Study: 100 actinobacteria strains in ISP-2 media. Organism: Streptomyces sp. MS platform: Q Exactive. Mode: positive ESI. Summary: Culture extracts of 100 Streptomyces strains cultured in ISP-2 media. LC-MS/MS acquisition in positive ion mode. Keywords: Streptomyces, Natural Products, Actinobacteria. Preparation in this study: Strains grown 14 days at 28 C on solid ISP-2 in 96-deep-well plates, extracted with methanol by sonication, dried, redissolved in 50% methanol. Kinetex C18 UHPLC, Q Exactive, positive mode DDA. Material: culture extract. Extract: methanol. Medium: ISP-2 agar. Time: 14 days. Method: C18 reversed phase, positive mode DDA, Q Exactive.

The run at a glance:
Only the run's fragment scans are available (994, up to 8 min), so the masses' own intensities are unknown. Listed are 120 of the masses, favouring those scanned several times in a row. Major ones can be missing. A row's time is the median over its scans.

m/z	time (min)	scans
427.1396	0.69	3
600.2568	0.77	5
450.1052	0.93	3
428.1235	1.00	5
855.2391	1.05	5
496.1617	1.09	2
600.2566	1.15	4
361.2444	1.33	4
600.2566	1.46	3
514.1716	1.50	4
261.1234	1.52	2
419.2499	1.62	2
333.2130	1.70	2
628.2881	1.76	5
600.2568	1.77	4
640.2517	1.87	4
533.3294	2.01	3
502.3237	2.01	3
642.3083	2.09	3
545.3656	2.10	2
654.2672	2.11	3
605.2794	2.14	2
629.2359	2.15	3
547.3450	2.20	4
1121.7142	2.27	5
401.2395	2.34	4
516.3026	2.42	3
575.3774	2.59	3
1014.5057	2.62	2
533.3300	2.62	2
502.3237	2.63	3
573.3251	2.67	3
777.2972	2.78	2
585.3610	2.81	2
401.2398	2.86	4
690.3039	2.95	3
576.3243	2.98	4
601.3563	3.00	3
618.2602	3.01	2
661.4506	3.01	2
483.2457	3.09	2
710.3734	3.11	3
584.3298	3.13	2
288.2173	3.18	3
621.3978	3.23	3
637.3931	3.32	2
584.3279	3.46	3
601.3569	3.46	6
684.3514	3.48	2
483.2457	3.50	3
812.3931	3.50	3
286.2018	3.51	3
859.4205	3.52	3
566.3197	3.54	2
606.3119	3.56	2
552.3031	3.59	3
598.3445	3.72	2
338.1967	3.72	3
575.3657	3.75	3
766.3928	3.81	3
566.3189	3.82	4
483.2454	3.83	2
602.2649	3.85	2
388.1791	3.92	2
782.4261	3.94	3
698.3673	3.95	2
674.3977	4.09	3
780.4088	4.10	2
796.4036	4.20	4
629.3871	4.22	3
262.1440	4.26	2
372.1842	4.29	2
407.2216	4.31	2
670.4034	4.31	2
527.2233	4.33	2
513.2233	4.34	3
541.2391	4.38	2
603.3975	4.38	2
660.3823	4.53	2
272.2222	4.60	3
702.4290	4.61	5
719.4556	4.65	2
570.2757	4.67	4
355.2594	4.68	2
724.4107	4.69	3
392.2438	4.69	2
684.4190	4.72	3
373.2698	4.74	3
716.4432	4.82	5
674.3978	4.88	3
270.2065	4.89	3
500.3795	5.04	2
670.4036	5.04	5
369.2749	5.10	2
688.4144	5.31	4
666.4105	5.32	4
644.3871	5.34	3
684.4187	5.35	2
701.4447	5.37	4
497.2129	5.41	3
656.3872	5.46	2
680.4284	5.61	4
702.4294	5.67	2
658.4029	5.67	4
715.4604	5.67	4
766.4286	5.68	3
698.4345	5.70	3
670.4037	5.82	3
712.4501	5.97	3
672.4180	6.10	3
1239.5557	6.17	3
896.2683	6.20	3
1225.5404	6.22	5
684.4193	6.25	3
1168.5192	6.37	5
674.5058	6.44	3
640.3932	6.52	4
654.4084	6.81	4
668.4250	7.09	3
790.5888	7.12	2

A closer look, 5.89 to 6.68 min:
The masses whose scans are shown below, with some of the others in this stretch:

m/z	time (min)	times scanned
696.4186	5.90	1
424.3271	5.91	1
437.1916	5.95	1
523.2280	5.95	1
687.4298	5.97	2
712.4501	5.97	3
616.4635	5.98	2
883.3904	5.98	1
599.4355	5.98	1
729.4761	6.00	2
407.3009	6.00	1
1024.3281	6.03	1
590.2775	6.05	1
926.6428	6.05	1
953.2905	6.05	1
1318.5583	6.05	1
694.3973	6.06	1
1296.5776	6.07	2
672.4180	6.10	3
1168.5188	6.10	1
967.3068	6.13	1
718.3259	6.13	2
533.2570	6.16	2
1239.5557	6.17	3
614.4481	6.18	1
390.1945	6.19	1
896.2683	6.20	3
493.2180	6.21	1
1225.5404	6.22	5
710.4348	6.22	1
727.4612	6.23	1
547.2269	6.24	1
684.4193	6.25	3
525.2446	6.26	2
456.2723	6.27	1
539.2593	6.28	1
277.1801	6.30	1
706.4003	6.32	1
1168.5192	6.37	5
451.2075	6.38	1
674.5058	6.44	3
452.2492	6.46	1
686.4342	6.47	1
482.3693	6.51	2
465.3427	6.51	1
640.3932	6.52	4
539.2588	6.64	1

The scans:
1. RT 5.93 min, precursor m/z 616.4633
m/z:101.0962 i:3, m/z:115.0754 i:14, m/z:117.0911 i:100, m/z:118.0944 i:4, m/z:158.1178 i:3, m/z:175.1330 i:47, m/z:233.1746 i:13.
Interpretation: [M+NH4]+ of C30H62O11: PPG (10), CC(O)COC(C)COC(C)COC(C)COC(C)COC(C)COC(C)COC(C)COC(C)COC(C)CO, or an isomer much like it.
Candidates for C30H62O11 [M+NH4]+, with the chance of each: PPG (10), CC(O)COC(C)COC(C)COC(C)COC(C)COC(C)COC(C)COC(C)COC(C)COC(C)CO 0.47; CC(O)COC(C)COC(C)COC(C)COC(C)COCC(C)OCC(C)OCC(C)OCC(C)OCC(C)O 0.10; none of these 0.43
Assigned peaks: 233.1746 C12H25O4+; 175.1330 C9H19O3+; 117.0911 C6H13O2+; 115.0754 C6H11O2+

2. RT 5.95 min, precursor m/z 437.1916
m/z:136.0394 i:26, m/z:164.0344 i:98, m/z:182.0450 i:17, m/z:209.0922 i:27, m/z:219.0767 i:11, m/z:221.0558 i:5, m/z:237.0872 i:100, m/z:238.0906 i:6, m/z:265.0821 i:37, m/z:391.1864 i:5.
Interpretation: C21H29N2O8+; most likely C21H28N2O8 as [M+H]+. No structure assigned.
Candidates for C21H28N2O8 [M+H]+, with the chance of each: Deisovalerylblastmycin, CCCCC1C(=O)OC(C)C(NC(=O)c2cccc(NC=O)c2O)C(=O)OC(C)C1O 0.49; none of these 0.51
Assigned peaks: 391.1864 C20H27N2O6+ (loss of CH2O2); 265.0821 C12H13N2O5+; 237.0872 C11H13N2O4+; 221.0558 C10H9N2O4+; 219.0767 C11H11N2O3+; 209.0922 C10H13N2O3+; 182.0450 C8H8NO4+; 164.0344 C8H6NO3+; 136.0394 C7H6NO2+

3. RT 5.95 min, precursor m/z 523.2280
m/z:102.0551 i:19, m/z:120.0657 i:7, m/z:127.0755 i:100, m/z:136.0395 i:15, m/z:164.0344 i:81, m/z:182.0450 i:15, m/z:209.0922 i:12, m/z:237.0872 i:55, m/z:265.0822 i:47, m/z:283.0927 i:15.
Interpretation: The ion is C25H35N2O10+. Class: Benzene and substituted derivatives.
Assigned peaks: 283.0927 C12H15N2O6+; 265.0822 C12H13N2O5+; 237.0872 C11H13N2O4+; 209.0922 C10H13N2O3+; 182.0450 C8H8NO4+; 164.0344 C8H6NO3+; 136.0395 C7H6NO2+; 127.0755 C7H11O2+; 120.0657 C4H10NO3+; 102.0551 C4H8NO2+

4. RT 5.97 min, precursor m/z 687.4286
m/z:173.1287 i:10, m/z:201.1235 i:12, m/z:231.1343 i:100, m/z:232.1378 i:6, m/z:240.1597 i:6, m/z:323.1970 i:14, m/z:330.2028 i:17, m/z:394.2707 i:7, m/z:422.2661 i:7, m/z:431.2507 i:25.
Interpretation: C32H59N6O10+; most likely C32H55N5O10 as [M+NH4]+. No structure assigned.
Assigned peaks: 431.2507 C19H35N4O7+; 422.2661 C22H36N3O5+; 394.2707 C21H36N3O4+; 330.2028 C15H28N3O5+; 240.1597 C13H22NO3+; 231.1343 C10H19N2O4+; 173.1287 C8H17N2O2+

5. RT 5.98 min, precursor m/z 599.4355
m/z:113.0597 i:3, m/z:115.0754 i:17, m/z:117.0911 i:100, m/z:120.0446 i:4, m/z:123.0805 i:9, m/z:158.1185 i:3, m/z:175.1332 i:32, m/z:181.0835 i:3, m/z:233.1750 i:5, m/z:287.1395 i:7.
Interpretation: Appears at about the same time as scan 1, and the two masses fit one molecule, C30H62O11, as [M+NH4]+ there and [M+H]+ here. [M+H]+ of C30H62O11; best candidate, uncertain: PPG (10), CC(O)COC(C)COC(C)COC(C)COC(C)COC(C)COC(C)COC(C)COC(C)COC(C)CO.
Candidates for C30H62O11 [M+H]+, with the chance of each: PPG (10), CC(O)COC(C)COC(C)COC(C)COC(C)COC(C)COC(C)COC(C)COC(C)COC(C)CO 0.50; none of these 0.50
Assigned peaks: 233.1750 C12H25O4+; 175.1332 C9H19O3+; 123.0805 C8H11O+; 117.0911 C6H13O2+; 115.0754 C6H11O2+

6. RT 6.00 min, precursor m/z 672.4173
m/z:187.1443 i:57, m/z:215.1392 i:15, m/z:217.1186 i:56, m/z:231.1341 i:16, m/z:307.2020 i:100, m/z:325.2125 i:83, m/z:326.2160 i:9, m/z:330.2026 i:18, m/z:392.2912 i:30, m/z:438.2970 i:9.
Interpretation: Unknown.

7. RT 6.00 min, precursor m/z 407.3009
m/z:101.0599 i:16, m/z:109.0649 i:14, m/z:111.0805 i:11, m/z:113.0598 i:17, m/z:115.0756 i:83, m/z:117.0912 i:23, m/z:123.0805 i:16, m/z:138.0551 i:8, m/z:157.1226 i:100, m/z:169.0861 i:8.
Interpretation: Ion formula probably C21H43O7+.
Assigned peaks: 169.0861 C9H13O3+; 157.1226 C9H17O2+; 123.0805 C8H11O+; 117.0912 C6H13O2+; 115.0756 C6H11O2+; 113.0598 C6H9O2+; 111.0805 C7H11O+; 109.0649 C7H9O+; 101.0599 C5H9O2+

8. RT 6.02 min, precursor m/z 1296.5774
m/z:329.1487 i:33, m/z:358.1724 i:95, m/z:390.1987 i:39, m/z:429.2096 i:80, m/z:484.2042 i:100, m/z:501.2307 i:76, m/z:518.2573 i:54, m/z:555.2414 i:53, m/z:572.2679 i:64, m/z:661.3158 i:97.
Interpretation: Not annotated.

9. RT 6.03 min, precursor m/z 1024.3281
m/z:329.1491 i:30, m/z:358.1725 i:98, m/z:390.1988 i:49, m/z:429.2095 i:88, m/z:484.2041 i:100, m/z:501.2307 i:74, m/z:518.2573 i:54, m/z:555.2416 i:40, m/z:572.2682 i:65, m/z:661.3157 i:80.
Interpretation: No annotation.

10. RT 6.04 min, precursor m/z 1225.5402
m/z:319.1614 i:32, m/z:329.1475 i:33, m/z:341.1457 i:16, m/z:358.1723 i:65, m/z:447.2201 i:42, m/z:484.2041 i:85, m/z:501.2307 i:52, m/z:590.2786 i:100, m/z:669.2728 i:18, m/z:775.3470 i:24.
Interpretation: No confident match or formula.

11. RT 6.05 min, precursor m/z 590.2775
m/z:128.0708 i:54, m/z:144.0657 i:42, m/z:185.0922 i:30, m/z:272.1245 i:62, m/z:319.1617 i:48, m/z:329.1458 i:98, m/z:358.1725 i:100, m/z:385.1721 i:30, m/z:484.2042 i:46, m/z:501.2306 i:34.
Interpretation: By mass alone: 144.0657 C6H10NO3+, 128.0708 C6H10NO2+.

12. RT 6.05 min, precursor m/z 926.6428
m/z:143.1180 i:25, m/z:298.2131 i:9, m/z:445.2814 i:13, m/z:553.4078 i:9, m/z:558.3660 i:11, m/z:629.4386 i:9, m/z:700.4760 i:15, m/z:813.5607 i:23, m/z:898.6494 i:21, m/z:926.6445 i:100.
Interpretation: Losses from the precursor: CO to 898.6494. By mass alone: 143.1180 C7H15N2O+.

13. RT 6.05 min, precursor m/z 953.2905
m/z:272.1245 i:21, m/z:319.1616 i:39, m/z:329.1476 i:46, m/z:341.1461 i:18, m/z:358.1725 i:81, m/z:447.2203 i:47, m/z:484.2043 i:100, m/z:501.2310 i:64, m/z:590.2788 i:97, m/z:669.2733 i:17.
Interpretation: No annotation.

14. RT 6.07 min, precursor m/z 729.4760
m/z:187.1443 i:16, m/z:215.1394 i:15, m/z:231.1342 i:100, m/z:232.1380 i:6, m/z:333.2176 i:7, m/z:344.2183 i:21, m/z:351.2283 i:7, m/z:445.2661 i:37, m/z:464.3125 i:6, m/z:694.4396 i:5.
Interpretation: No confident match or formula.

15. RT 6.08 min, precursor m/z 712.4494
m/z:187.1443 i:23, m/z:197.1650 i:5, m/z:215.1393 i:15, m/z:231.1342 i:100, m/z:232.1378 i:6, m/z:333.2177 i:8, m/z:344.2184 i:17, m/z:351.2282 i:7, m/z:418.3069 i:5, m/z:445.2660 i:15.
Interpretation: Not annotated.

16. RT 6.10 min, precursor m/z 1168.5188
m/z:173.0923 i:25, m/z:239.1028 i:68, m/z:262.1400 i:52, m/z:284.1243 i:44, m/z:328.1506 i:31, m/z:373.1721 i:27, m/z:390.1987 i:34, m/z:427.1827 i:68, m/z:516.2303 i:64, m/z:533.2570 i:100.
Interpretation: By mass alone: 173.0923 C7H13N2O3+.

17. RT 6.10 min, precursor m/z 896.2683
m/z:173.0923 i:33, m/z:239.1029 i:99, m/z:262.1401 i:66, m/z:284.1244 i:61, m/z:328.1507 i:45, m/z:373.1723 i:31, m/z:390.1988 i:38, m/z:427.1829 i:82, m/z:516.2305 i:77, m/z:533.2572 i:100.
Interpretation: By mass alone: 173.0923 C7H13N2O3+.

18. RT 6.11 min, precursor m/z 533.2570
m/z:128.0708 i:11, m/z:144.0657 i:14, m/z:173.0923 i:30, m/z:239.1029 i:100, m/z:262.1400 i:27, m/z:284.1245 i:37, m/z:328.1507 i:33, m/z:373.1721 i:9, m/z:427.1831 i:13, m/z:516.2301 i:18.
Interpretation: C21H37N6O10+; most likely C21H36N6O10 as [M+H]+. No structure assigned.
Assigned peaks: 516.2301 C21H34N5O10+ (loss of NH3); 427.1831 C18H27N4O8+; 373.1721 C15H25N4O7+; 328.1507 C14H22N3O6+; 284.1245 C12H18N3O5+; 262.1400 C10H20N3O5+; 239.1029 C11H15N2O4+; 173.0923 C7H13N2O3+; 144.0657 C6H10NO3+; 128.0708 C6H10NO2+

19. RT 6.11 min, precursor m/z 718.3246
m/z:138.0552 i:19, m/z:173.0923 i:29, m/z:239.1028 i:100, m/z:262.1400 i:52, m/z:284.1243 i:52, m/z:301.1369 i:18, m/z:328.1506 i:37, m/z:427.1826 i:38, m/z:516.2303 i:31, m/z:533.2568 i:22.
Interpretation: By mass alone: 173.0923 C7H13N2O3+, 138.0552 C7H8NO2+. Ranked ion formulas (unconfirmed): C28H52N3O18+, score 0.44; C29H56N3O13S2+, score 0.09.

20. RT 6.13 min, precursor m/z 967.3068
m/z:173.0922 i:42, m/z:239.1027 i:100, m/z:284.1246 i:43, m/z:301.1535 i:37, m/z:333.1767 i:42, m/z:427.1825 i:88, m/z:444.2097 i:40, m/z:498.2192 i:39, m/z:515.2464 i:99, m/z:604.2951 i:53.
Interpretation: By mass alone: 173.0922 C7H13N2O3+.

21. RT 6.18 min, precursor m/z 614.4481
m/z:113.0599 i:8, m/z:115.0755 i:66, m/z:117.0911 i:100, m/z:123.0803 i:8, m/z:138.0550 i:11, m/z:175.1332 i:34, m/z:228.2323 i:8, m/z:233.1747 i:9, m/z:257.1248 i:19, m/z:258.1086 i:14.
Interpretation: Ion formula probably C30H64NO11+.
Assigned peaks: 233.1747 C12H25O4+; 228.2323 C14H30NO+; 175.1332 C9H19O3+; 138.0550 C7H8NO2+; 123.0803 C8H11O+; 117.0911 C6H13O2+; 115.0755 C6H11O2+; 113.0599 C6H9O2+

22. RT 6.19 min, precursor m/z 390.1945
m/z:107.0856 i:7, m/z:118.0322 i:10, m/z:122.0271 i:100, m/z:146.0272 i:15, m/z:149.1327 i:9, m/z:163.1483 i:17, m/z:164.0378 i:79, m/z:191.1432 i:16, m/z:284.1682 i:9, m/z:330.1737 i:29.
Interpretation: C18H32NO6S+; most likely C18H31NO6S as [M+H]+. No structure assigned.
Assigned peaks: 330.1737 C16H28NO4S+ (loss of C2H4O2); 284.1682 C15H26NO2S+; 191.1432 C13H19O+; 164.0378 C5H10NO3S+; 163.1483 C12H19+; 149.1327 C11H17+; 146.0272 C5H8NO2S+; 122.0271 C3H8NO2S+; 118.0322 C4H8NOS+; 107.0856 C8H11+

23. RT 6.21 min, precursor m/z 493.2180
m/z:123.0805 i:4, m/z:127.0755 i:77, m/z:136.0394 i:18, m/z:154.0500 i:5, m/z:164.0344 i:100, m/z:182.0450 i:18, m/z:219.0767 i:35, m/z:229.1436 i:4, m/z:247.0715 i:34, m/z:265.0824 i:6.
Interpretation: C24H33N2O9+; most likely C24H32N2O9 as [M+H]+. No structure assigned.
Candidates for C24H32N2O9 [M+H]+, with the chance of each: CC=C(NC(=O)c1cccc(NC=O)c1O)C(=O)OC(C)C(OC(=O)C(C)CC)C(CC)C(=O)O 0.21; Antimycin A5b, CCC1C(=O)OC(C)C(NC(=O)c2cccc(NC=O)c2O)C(=O)OC(C)C1OC(=O)CC(C)C 0.04; none of these 0.75
Assigned peaks: 265.0824 C12H13N2O5+; 247.0715 C12H11N2O4+; 229.1436 C12H21O4+; 219.0767 C11H11N2O3+; 182.0450 C8H8NO4+; 164.0344 C8H6NO3+; 154.0500 C7H8NO3+; 136.0394 C7H6NO2+; 127.0755 C7H11O2+

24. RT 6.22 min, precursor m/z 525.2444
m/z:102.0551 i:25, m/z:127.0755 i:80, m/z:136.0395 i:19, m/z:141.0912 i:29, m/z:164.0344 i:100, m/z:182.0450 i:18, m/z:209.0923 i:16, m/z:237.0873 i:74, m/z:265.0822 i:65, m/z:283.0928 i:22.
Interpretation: The ion is C25H37N2O10+.
Assigned peaks: 283.0928 C12H15N2O6+; 265.0822 C12H13N2O5+; 237.0873 C11H13N2O4+; 209.0923 C10H13N2O3+; 182.0450 C8H8NO4+; 164.0344 C8H6NO3+; 141.0912 C8H13O2+; 136.0395 C7H6NO2+; 127.0755 C7H11O2+; 102.0551 C4H8NO2+

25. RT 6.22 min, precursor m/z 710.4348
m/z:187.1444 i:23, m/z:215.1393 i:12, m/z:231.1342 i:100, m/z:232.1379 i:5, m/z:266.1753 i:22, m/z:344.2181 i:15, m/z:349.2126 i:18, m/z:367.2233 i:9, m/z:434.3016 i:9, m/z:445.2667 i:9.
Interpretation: Ranked ion formulas (unconfirmed): C38H61N3NaO8+, score 0.70. Top candidate: [M+Na]+ of C38H61N3O8. If C38H61N3NaO8+: peaks explained: 445.2667 C23H38N2NaO5+, 434.3016 C24H40N3O4+, 349.2126 C19H29N2O4+, 344.2181 C16H30N3O5+, 266.1753 C15H24NO3+, 231.1342 C10H19N2O4+, 215.1393 C10H19N2O3+, 187.1444 C9H19N2O2+.

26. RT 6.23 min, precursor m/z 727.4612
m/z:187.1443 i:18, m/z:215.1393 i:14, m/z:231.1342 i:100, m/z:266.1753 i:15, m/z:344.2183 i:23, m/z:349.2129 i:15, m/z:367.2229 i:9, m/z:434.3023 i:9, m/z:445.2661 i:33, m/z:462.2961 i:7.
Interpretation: Not annotated.

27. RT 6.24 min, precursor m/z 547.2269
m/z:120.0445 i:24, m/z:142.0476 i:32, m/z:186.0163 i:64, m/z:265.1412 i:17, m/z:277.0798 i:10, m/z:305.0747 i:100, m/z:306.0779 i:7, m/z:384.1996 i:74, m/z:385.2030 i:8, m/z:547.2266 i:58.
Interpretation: C25H36N2NaO10+; most likely C25H36N2O10 as [M+Na]+. No structure assigned. Another ion of the same compound would help confirm this.
Assigned peaks: 547.2266 C25H36N2NaO10+ (precursor); 384.1996 C17H31NNaO7+; 305.0747 C12H14N2NaO6+; 277.0798 C11H14N2NaO5+; 265.1412 C13H22NaO4+; 186.0163 C8H5NNaO3+; 142.0476 C4H9NNaO3+; 120.0445 C7H6NO+

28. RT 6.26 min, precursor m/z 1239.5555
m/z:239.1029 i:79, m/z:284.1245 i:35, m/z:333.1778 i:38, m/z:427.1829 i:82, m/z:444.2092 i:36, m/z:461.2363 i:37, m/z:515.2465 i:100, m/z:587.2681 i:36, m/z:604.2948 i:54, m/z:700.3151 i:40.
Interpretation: Unknown.

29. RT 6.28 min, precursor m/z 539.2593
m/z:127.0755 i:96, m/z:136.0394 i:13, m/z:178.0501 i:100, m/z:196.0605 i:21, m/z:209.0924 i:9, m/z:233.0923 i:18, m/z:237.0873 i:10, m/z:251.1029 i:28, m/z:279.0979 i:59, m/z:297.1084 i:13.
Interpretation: C26H39N2O10+; most likely C26H38N2O10 as [M+H]+. No structure assigned.
Assigned peaks: 297.1084 C13H17N2O6+; 279.0979 C13H15N2O5+; 251.1029 C12H15N2O4+; 237.0873 C11H13N2O4+; 233.0923 C12H13N2O3+; 209.0924 C10H13N2O3+; 196.0605 C9H10NO4+; 178.0501 C9H8NO3+; 136.0394 C7H6NO2+; 127.0755 C7H11O2+

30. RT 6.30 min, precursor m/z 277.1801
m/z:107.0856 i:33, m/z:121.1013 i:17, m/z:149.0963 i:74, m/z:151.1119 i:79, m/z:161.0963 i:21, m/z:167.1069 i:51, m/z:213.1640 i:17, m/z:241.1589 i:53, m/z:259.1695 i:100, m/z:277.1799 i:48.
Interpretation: The ion is C17H25O3+.
Assigned peaks: 277.1799 C17H25O3+ (precursor); 259.1695 C17H23O2+ (loss of H2O); 241.1589 C17H21O+ (loss of 2 H2O); 213.1640 C16H21+ (loss of CH2O2 + H2O); 167.1069 C10H15O2+; 161.0963 C11H13O+; 151.1119 C10H15O+; 149.0963 C10H13O+; 121.1013 C9H13+; 107.0856 C8H11+

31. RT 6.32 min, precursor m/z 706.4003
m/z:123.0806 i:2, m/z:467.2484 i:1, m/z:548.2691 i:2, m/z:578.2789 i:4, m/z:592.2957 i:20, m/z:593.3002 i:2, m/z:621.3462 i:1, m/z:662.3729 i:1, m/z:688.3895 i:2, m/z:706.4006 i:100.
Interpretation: Losses from the precursor: H2O to 688.3895. By mass alone: 123.0806 C8H11O+.

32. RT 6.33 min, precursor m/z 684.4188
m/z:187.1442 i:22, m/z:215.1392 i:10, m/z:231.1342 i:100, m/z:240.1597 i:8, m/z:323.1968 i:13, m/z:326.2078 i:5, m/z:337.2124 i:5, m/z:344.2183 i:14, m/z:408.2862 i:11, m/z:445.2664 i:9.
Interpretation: Ranked ion formulas (unconfirmed): C36H59N3NaO8+, score 0.78. Top candidate: [M+Na]+ of C36H59N3O8. If C36H59N3NaO8+: peaks explained: 445.2664 C23H38N2NaO5+, 344.2183 C16H30N3O5+, 337.2124 C18H29N2O4+, 326.2078 C16H28N3O4+, 323.1968 C17H27N2O4+, 240.1597 C13H22NO3+, 231.1342 C10H19N2O4+, 215.1392 C10H19N2O3+, 187.1442 C9H19N2O2+.

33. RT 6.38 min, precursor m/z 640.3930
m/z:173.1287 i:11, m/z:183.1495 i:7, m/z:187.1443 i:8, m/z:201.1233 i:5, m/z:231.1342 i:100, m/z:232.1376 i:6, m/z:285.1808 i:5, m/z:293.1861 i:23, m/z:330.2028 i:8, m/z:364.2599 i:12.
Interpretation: Ranked ion formulas (unconfirmed): C34H55N3NaO7+, score 0.75; C31H54N5O9+, score 0.13. Top candidate: [M+Na]+ of C34H55N3O7. If C34H55N3NaO7+: assigned product ions: 364.2599 C20H34N3O3+, 330.2028 C15H28N3O5+, 293.1861 C16H25N2O3+, 285.1808 C14H25N2O4+, 231.1342 C10H19N2O4+, 187.1443 C9H19N2O2+, 183.1495 C10H19N2O+, 173.1287 C8H17N2O2+.

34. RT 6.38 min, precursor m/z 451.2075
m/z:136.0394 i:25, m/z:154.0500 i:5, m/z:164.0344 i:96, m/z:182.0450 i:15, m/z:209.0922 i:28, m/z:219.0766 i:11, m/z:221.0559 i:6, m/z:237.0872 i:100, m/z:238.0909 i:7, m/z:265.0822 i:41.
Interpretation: C22H31N2O8+; most likely C22H30N2O8 as [M+H]+. No structure assigned.
Candidates for C22H30N2O8 [M+H]+, with the chance of each: Urauchimycin A, CCC(C)CC1C(=O)OC(C)C(NC(=O)c2cccc(NC=O)c2O)C(=O)OC(C)C1O 0.16; Urauchimycin B, CC(C)CCC1C(=O)OC(C)C(NC(=O)c2cccc(NC=O)c2O)C(=O)OC(C)C1O 0.11; Kitamycin C, CCCCCC1C(=O)OC(C)C(NC(=O)c2cccc(NC=O)c2O)C(=O)OC(C)C1O 0.07; none of these 0.66
Assigned peaks: 265.0822 C12H13N2O5+; 237.0872 C11H13N2O4+; 221.0559 C10H9N2O4+; 219.0766 C11H11N2O3+; 209.0922 C10H13N2O3+; 182.0450 C8H8NO4+; 164.0344 C8H6NO3+; 154.0500 C7H8NO3+; 136.0394 C7H6NO2+

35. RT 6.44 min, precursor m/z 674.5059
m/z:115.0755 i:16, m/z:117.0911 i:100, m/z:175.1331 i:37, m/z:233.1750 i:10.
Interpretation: [M+NH4]+ of C33H68O12, probably PPG (11), CC(O)COC(C)COC(C)COC(C)COC(C)COC(C)COC(C)COC(C)COC(C)COC(C)COC(C)CO.
Candidates for C33H68O12 [M+NH4]+, with the chance of each: PPG (11), CC(O)COC(C)COC(C)COC(C)COC(C)COC(C)COC(C)COC(C)COC(C)COC(C)COC(C)CO 0.71; none of these 0.29
Assigned peaks: 233.1750 C12H25O4+; 175.1331 C9H19O3+; 117.0911 C6H13O2+; 115.0755 C6H11O2+

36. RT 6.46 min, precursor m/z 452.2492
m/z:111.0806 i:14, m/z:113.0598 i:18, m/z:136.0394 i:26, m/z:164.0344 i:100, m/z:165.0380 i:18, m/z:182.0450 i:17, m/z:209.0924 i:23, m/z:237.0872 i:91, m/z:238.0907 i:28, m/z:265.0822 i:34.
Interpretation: By mass alone: 113.0598 C6H9O2+, 111.0806 C7H11O+.

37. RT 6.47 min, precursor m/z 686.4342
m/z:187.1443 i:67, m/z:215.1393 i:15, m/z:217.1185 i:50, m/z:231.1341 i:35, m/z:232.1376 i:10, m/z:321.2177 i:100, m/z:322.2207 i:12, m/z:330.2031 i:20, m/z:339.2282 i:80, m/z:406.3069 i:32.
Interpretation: No annotation.

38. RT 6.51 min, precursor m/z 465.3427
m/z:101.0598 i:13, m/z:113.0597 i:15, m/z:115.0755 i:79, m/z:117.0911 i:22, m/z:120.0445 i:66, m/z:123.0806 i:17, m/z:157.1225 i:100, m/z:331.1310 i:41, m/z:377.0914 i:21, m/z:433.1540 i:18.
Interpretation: C24H49O8+; most likely C24H48O8 as [M+H]+. No structure assigned.
Assigned peaks: 157.1225 C9H17O2+; 123.0806 C8H11O+; 117.0911 C6H13O2+; 115.0755 C6H11O2+; 113.0597 C6H9O2+; 101.0598 C5H9O2+

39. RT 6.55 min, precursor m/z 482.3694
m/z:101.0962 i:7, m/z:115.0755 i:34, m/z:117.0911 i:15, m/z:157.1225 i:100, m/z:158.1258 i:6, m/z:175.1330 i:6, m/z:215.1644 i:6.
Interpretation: C24H52NO8+; most likely C24H48O8 as [M+NH4]+. No structure assigned.
Candidates for C24H48O8 [M+NH4]+, with the chance of each: C=CCOCC(C)OCC(C)OCC(C)OCC(C)OCC(C)OCC(C)OCC(C)O (in silico) 0.17; none of these 0.83
Assigned peaks: 215.1644 C12H23O3+; 175.1330 C9H19O3+; 157.1225 C9H17O2+; 117.0911 C6H13O2+; 115.0755 C6H11O2+; 101.0962 C6H13O+

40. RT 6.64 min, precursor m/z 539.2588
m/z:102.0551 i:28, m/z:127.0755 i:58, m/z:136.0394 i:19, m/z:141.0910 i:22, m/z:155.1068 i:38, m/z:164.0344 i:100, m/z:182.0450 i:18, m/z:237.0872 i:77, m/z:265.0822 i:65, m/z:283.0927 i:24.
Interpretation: By mass alone: 155.1068 C9H15O2+, 141.0910 C8H13O2+, 127.0755 C7H11O2+, 102.0551 C4H8NO2+. Ranked ion formulas (unconfirmed): C26H39N2O10+, score 0.10.

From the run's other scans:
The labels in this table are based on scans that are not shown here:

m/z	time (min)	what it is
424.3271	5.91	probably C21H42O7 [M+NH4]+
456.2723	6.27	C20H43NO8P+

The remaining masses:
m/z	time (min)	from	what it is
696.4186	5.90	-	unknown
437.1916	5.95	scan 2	probably C21H28N2O8 [M+H]+
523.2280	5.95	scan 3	C25H35N2O10+
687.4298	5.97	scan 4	probably C32H55N5O10 [M+NH4]+
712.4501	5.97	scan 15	unknown
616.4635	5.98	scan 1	PPG (10) or an isomer, C30H62O11 [M+NH4]+, usually a lab contaminant
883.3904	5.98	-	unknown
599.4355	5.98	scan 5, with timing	probably [M+H]+ of the molecule that gives 616.4635 (PPG (10) or an isomer), usually a lab contaminant
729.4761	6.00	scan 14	unknown
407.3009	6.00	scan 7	tentatively C21H43O7+
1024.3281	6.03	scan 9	unknown
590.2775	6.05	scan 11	unknown
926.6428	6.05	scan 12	unknown
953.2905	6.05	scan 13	unknown
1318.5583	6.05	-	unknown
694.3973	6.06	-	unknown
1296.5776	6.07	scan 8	unknown
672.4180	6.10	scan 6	unknown
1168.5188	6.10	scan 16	unknown
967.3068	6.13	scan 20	unknown
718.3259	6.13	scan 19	unknown
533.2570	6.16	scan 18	probably C21H36N6O10 [M+H]+
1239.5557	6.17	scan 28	unknown
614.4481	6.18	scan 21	tentatively C30H64NO11+
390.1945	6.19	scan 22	probably C18H31NO6S [M+H]+
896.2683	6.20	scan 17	unknown
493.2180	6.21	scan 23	probably C24H32N2O9 [M+H]+
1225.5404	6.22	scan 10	unknown
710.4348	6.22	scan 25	unknown
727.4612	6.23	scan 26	unknown
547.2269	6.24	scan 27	probably C25H36N2O10 [M+Na]+
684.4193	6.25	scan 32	unknown
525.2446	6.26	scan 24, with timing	probably [M+H]+ of the molecule that gives 547.2269 (C25H36N2O10)
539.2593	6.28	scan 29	probably C26H38N2O10 [M+H]+
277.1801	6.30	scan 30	C17H25O3+
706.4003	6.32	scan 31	unknown
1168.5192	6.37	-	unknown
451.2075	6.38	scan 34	probably C22H30N2O8 [M+H]+
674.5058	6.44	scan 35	likely PPG (11), C33H68O12 [M+NH4]+, usually a lab contaminant
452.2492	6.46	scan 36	unknown
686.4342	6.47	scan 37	unknown
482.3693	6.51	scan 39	probably C24H48O8 [M+NH4]+
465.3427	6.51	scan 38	probably C24H48O8 [M+H]+
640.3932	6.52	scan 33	unknown
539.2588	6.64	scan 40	unknown

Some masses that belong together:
- At 5.98 min, 2 masses probably come from one molecule, PPG (10) or an isomer (C30H62O11), usually a lab contaminant: 616.4635 [M+NH4]+ and 599.4355 [M+H]+.
- At 6.24 min, 2 masses probably come from one molecule, C25H36N2O10: 547.2269 [M+Na]+ and 525.2446 [M+H]+.